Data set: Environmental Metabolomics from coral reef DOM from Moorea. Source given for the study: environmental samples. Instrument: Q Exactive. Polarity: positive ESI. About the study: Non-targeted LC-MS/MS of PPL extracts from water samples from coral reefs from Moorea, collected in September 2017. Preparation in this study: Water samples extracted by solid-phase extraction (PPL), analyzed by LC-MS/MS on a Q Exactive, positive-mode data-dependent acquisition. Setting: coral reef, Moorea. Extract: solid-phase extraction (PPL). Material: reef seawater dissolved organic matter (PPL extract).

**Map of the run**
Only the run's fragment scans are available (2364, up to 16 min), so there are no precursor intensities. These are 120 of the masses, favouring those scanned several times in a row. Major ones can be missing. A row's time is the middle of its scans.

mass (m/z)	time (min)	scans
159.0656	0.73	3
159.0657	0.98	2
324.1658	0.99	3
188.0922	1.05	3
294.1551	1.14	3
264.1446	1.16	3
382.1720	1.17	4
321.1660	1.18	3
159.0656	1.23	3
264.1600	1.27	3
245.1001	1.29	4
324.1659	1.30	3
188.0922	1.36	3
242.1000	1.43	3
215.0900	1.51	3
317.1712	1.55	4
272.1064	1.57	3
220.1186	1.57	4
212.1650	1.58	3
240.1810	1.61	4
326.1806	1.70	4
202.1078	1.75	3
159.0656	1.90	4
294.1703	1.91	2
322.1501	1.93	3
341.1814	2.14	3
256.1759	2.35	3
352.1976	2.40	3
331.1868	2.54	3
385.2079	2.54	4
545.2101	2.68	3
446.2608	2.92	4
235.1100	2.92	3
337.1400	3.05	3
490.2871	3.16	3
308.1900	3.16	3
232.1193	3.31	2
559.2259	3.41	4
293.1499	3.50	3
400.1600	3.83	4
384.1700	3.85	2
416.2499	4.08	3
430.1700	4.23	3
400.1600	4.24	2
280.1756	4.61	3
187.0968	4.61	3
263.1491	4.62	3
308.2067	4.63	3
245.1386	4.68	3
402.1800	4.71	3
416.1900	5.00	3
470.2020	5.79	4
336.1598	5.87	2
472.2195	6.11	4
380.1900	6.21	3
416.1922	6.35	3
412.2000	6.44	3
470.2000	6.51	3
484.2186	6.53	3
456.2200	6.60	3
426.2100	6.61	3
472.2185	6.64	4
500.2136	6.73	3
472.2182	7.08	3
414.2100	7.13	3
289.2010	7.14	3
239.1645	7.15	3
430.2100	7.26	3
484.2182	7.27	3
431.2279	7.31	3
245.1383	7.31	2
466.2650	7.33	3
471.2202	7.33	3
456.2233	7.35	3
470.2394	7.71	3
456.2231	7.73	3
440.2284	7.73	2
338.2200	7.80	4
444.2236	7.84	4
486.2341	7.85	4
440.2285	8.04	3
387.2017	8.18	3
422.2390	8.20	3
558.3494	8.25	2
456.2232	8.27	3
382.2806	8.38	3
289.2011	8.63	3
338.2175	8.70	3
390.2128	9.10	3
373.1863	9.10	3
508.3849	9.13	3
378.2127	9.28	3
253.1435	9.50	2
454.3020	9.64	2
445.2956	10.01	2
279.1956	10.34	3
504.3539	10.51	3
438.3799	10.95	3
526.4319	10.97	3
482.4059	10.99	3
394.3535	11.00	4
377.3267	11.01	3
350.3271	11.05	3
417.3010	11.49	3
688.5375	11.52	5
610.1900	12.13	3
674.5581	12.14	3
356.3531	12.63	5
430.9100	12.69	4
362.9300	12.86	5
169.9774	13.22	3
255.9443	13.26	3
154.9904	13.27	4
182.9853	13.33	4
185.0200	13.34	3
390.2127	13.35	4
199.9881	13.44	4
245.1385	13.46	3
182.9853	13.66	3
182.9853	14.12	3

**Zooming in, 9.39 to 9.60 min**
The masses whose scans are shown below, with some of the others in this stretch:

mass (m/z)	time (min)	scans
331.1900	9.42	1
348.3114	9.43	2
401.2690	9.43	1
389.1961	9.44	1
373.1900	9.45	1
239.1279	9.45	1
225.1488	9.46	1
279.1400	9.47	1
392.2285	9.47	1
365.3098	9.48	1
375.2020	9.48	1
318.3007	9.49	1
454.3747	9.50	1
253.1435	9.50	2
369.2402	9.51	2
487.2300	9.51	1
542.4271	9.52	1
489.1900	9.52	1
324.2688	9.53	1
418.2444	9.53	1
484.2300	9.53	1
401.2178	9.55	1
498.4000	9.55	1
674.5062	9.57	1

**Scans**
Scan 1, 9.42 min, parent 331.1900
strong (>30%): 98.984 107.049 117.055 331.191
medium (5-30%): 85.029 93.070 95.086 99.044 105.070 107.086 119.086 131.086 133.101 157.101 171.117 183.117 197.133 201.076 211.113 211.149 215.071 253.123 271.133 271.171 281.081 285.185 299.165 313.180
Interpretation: Best ion formula, uncertain: C20H27O4+. (p = 0.54).
Annotated peaks: m/z 85.029 C4H5O2+ | m/z 93.070 C7H9+ | m/z 95.086 C7H11+ | m/z 99.044 C5H7O2+ | m/z 105.070 C8H9+ | m/z 107.049 C7H7O+ | m/z 107.086 C8H11+ | m/z 117.055 C5H9O3+ | m/z 119.086 C9H11+ | m/z 131.086 C10H11+ | m/z 133.101 C10H13+ | m/z 157.101 C12H13+ | m/z 171.117 C13H15+ | m/z 183.117 C14H15+ | m/z 197.133 C15H17+ | m/z 211.113 C15H15O+ | m/z 211.149 C16H19+ | m/z 215.071 C13H11O3+ | m/z 253.123 C17H17O2+ | m/z 271.133 C17H19O3+ | m/z 285.185 C19H25O2+ | m/z 299.165 C19H23O3+ | m/z 313.180 C20H25O3+ | m/z 331.191 precursor

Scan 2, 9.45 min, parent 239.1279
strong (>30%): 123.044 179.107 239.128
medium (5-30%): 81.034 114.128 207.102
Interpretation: Likely formula C13H18O4 ([M+H]+, ion C13H19O4+). (p = 0.96).
Annotated peaks: m/z 81.034 C5H5O+ | m/z 123.044 C7H7O2+ | m/z 179.107 C11H15O2+ | m/z 207.102 C12H15O3+ | m/z 239.128 precursor

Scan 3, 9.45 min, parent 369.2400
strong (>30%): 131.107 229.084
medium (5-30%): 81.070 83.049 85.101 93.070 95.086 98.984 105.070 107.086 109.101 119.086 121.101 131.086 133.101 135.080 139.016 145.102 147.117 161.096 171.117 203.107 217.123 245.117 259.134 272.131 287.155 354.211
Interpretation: By mass alone: 171.117 C13H15+, 147.117 C11H15+, 145.102 C11H13+, 135.080 C9H11O+, 133.101 C10H13+, 131.107 C7H15O2+, 131.086 C10H11+, 121.101 C9H13+, 119.086 C9H11+, 109.101 C8H13+, 107.086 C8H11+, 105.070 C8H9+, 95.086 C7H11+, 93.070 C7H9+, 85.101 C6H13+, 83.049 C5H7O+, 81.070 C6H9+. Ranked ion formulas (unconfirmed): C17H38O6P+ 0.11. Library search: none.

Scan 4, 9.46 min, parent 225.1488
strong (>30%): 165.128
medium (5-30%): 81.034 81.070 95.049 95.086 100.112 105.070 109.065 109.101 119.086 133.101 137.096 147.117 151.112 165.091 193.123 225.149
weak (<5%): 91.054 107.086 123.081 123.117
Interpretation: The ion is C13H21O3+. (p = 1.00).
Annotated peaks: m/z 81.034 C5H5O+ | m/z 81.070 C6H9+ | m/z 91.054 C7H7+ | m/z 95.049 C6H7O+ | m/z 95.086 C7H11+ | m/z 105.070 C8H9+ | m/z 107.086 C8H11+ | m/z 109.065 C7H9O+ | m/z 109.101 C8H13+ | m/z 119.086 C9H11+ | m/z 123.081 C8H11O+ | m/z 123.117 C9H15+ | m/z 133.101 C10H13+ | m/z 137.096 C9H13O+ | m/z 147.117 C11H15+ | m/z 151.112 C10H15O+ | m/z 165.091 C10H13O2+ | m/z 165.128 C11H17O+ | m/z 193.123 C12H17O2+ | m/z 225.149 precursor

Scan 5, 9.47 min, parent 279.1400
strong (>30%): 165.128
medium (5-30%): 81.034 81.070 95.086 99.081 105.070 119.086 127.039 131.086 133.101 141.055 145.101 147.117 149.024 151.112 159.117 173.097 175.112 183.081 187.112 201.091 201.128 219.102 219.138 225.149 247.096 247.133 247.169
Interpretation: By mass alone: 165.128 C11H17O+, 159.117 C12H15+, 151.112 C10H15O+, 147.117 C11H15+, 145.101 C11H13+, 133.101 C10H13+, 131.086 C10H11+, 119.086 C9H11+, 105.070 C8H9+, 99.081 C6H11O+, 95.086 C7H11+, 81.070 C6H9+, 81.034 C5H5O+. Formula: undetermined. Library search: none.

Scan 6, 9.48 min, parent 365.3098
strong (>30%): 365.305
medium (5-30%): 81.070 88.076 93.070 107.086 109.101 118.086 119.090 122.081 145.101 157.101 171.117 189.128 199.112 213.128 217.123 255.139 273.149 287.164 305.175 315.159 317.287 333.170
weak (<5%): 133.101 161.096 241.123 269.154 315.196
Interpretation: By mass alone: 157.101 C12H13+, 145.101 C11H13+, 133.101 C10H13+, 122.081 C4H12NO3+, 118.086 C5H12NO2+, 109.101 C8H13+, 107.086 C8H11+, 93.070 C7H9+, 88.076 C4H10NO+, 81.070 C6H9+. Formula: undetermined. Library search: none.

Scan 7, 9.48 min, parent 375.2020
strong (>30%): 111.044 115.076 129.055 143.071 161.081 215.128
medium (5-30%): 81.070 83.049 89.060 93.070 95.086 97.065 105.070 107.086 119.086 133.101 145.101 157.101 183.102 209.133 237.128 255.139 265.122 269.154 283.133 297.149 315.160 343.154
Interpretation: Likely formula C18H30O8 ([M+H]+, ion C18H31O8+). This ion alone may not settle the call. (p = 0.88).
Annotated peaks: m/z 81.070 C6H9+ | m/z 83.049 C5H7O+ | m/z 89.060 C4H9O2+ | m/z 93.070 C7H9+ | m/z 95.086 C7H11+ | m/z 97.065 C6H9O+ | m/z 105.070 C8H9+ | m/z 107.086 C8H11+ | m/z 111.044 C6H7O2+ | m/z 115.076 C6H11O2+ | m/z 119.086 C9H11+ | m/z 129.055 C6H9O3+ | m/z 133.101 C10H13+ | m/z 143.071 C7H11O3+ | m/z 145.101 C11H13+ | m/z 157.101 C12H13+ | m/z 161.081 C7H13O4+ | m/z 183.102 C10H15O3+ | m/z 209.133 C16H17+ | m/z 215.128 C11H19O4+ | m/z 255.139 C17H19O2+

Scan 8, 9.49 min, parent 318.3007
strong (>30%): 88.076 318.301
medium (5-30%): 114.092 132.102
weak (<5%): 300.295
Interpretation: Likely formula C18H39NO3 ([M+H]+, ion C18H40NO3+). (p = 0.95). Likely class: Organooxygen compounds.
Annotated peaks: m/z 88.076 C4H10NO+ | m/z 114.092 C6H12NO+ | m/z 132.102 C6H14NO2+ | m/z 318.301 precursor

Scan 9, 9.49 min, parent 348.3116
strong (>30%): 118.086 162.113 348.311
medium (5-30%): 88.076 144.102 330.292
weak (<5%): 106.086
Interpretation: Likely formula C19H41NO4 ([M+H]+, ion C19H42NO4+). (p = 0.96).
Ranked candidates for C19H41NO4 [M+H]+: 1-[bis(2-hydroxyethyl)amino]-3-dodecoxypropan-2-ol, CCCCCCCCCCCCOCC(O)CN(CCO)CCO: 0.47 | something else: 0.53
Annotated peaks: m/z 88.076 C4H10NO+ | m/z 106.086 C4H12NO2+ | m/z 118.086 C5H12NO2+ | m/z 144.102 C7H14NO2+ | m/z 162.113 C7H16NO3+ | m/z 348.311 precursor

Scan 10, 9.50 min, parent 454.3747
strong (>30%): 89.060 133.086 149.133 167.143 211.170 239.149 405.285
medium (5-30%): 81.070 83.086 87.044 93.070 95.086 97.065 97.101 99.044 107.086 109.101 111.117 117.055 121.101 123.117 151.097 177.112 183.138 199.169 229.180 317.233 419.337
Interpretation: Tentatively CCCCCCCCCCCOCCOCCOCCOCCOCCOCCO or a related isomer (C23H48O7, [M+NH4]+). (p = 0.52).
Annotated peaks: m/z 81.070 C6H9+ | m/z 83.086 C6H11+ | m/z 87.044 C4H7O2+ | m/z 89.060 C4H9O2+ | m/z 93.070 C7H9+ | m/z 95.086 C7H11+ | m/z 97.065 C6H9O+ | m/z 97.101 C7H13+ | m/z 99.044 C5H7O2+ | m/z 107.086 C8H11+ | m/z 109.101 C8H13+ | m/z 111.117 C8H15+ | m/z 117.055 C5H9O3+ | m/z 121.101 C9H13+ | m/z 123.117 C9H15+ | m/z 133.086 C6H13O3+ | m/z 149.133 C11H17+ | m/z 151.097 C6H15O4+ | m/z 167.143 C11H19O+ | m/z 177.112 C8H17O4+ | m/z 183.138 C11H19O2+ | m/z 199.169 C12H23O2+ | m/z 211.170 C13H23O2+ | m/z 229.180 C13H25O3+ | m/z 239.149 C10H23O6+ | m/z 419.337 C23H47O6+

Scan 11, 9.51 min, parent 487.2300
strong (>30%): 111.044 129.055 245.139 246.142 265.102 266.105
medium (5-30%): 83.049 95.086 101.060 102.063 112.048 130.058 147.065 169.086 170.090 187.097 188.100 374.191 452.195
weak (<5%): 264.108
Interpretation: By mass alone: 169.086 C9H13O3+, 147.065 C6H11O4+, 129.055 C6H9O3+, 111.044 C6H7O2+, 101.060 C5H9O2+, 95.086 C7H11+, 83.049 C5H7O+. Formula: undetermined. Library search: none.

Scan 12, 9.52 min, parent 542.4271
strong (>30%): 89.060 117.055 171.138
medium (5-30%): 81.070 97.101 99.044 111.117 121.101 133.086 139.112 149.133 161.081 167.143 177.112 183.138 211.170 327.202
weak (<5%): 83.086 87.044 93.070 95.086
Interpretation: Likely formula C27H56O9 ([M+NH4]+, ion C27H60NO9+). This scan alone may not settle the call. (p = 0.91).
Annotated peaks: m/z 81.070 C6H9+ | m/z 83.086 C6H11+ | m/z 87.044 C4H7O2+ | m/z 89.060 C4H9O2+ | m/z 93.070 C7H9+ | m/z 95.086 C7H11+ | m/z 97.101 C7H13+ | m/z 99.044 C5H7O2+ | m/z 111.117 C8H15+ | m/z 117.055 C5H9O3+ | m/z 121.101 C9H13+ | m/z 133.086 C6H13O3+ | m/z 139.112 C9H15O+ | m/z 149.133 C11H17+ | m/z 161.081 C7H13O4+ | m/z 167.143 C11H19O+ | m/z 171.138 C10H19O2+ | m/z 177.112 C8H17O4+ | m/z 183.138 C11H19O2+ | m/z 211.170 C13H23O2+ | m/z 327.202 C14H31O8+

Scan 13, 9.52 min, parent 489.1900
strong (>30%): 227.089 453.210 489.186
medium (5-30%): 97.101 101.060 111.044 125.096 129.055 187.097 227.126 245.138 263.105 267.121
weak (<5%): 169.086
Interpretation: By mass alone: 129.055 C6H9O3+, 125.096 C8H13O+, 111.044 C6H7O2+, 101.060 C5H9O2+, 97.101 C7H13+. Formula: undetermined. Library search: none.

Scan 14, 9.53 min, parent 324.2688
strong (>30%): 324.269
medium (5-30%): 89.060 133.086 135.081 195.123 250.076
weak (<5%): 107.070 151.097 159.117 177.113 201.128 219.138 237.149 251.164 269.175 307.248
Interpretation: By mass alone: 159.117 C12H15+, 107.070 C4H11O3+, 89.060 C4H9O2+. Formula: undetermined. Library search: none.

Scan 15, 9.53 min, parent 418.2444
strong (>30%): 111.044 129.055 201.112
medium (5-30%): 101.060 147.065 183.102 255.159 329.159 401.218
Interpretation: The ion is C20H36NO8+. (p = 1.00).
Annotated peaks: m/z 101.060 C5H9O2+ | m/z 111.044 C6H7O2+ | m/z 129.055 C6H9O3+ | m/z 147.065 C6H11O4+ | m/z 183.102 C10H15O3+ | m/z 201.112 C10H17O4+ | m/z 255.159 C14H23O4+ | m/z 329.159 C16H25O7+ | m/z 401.218 C20H33O8+

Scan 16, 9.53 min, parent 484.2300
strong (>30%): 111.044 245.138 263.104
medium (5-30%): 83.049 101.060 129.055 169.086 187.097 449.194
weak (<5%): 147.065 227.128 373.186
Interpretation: Neutral losses: H2O + NH3 to 449.194. By mass alone: 129.055 C6H9O3+, 111.044 C6H7O2+, 101.060 C5H9O2+, 83.049 C5H7O+. Ranked ion formulas (unconfirmed): C25H35NNaO7+ 0.08. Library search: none.

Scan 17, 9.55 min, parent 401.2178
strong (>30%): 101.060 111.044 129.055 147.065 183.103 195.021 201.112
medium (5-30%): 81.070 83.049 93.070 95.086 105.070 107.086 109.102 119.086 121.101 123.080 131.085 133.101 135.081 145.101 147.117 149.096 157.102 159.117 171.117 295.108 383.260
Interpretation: The ion is C20H33O8+. (p = 0.99).
Annotated peaks: m/z 81.070 C6H9+ | m/z 83.049 C5H7O+ | m/z 93.070 C7H9+ | m/z 95.086 C7H11+ | m/z 101.060 C5H9O2+ | m/z 105.070 C8H9+ | m/z 107.086 C8H11+ | m/z 109.102 C8H13+ | m/z 111.044 C6H7O2+ | m/z 119.086 C9H11+ | m/z 121.101 C9H13+ | m/z 123.080 C8H11O+ | m/z 129.055 C6H9O3+ | m/z 131.085 C10H11+ | m/z 133.101 C10H13+ | m/z 135.081 C9H11O+ | m/z 145.101 C11H13+ | m/z 147.065 C6H11O4+ | m/z 147.117 C11H15+ | m/z 149.096 C10H13O+ | m/z 157.102 C12H13+ | m/z 159.117 C12H15+ | m/z 171.117 C13H15+ | m/z 183.103 C10H15O3+ | m/z 201.112 C10H17O4+

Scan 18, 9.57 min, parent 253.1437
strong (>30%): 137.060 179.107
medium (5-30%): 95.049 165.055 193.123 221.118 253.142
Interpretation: Likely formula C14H20O4 ([M+H]+, ion C14H21O4+). (p = 0.90).
Annotated peaks: m/z 95.049 C6H7O+ | m/z 137.060 C8H9O2+ | m/z 165.055 C9H9O3+ | m/z 179.107 C11H15O2+ | m/z 193.123 C12H17O2+ | m/z 221.118 C13H17O3+ | m/z 253.142 precursor

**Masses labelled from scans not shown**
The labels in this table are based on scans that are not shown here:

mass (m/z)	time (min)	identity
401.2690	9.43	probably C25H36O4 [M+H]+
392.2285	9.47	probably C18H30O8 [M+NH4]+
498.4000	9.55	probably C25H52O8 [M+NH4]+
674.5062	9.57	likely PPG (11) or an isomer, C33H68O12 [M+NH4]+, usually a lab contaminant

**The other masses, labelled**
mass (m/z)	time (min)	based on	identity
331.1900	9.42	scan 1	tentatively C20H27O4+
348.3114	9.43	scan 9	probably C19H41NO4 [M+H]+
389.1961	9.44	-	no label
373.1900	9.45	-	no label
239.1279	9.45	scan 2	probably C13H18O4 [M+H]+
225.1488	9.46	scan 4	C13H21O3+
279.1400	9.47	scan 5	no label
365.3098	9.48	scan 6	no label
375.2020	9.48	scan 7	probably C18H30O8 [M+H]+
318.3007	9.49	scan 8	probably C18H39NO3 [M+H]+
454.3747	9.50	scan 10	tentatively CCCCCCCCCCCOCCOCCOCCOCCOCCOCCO or an isomer, C23H48O7 [M+NH4]+, usually a lab contaminant
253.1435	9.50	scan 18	probably C14H20O4 [M+H]+
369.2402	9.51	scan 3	no label
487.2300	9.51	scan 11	no label
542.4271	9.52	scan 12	probably C27H56O9 [M+NH4]+
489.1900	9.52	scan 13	no label
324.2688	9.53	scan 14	no label
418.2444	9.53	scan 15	C20H36NO8+
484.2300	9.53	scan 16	no label
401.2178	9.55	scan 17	C20H33O8+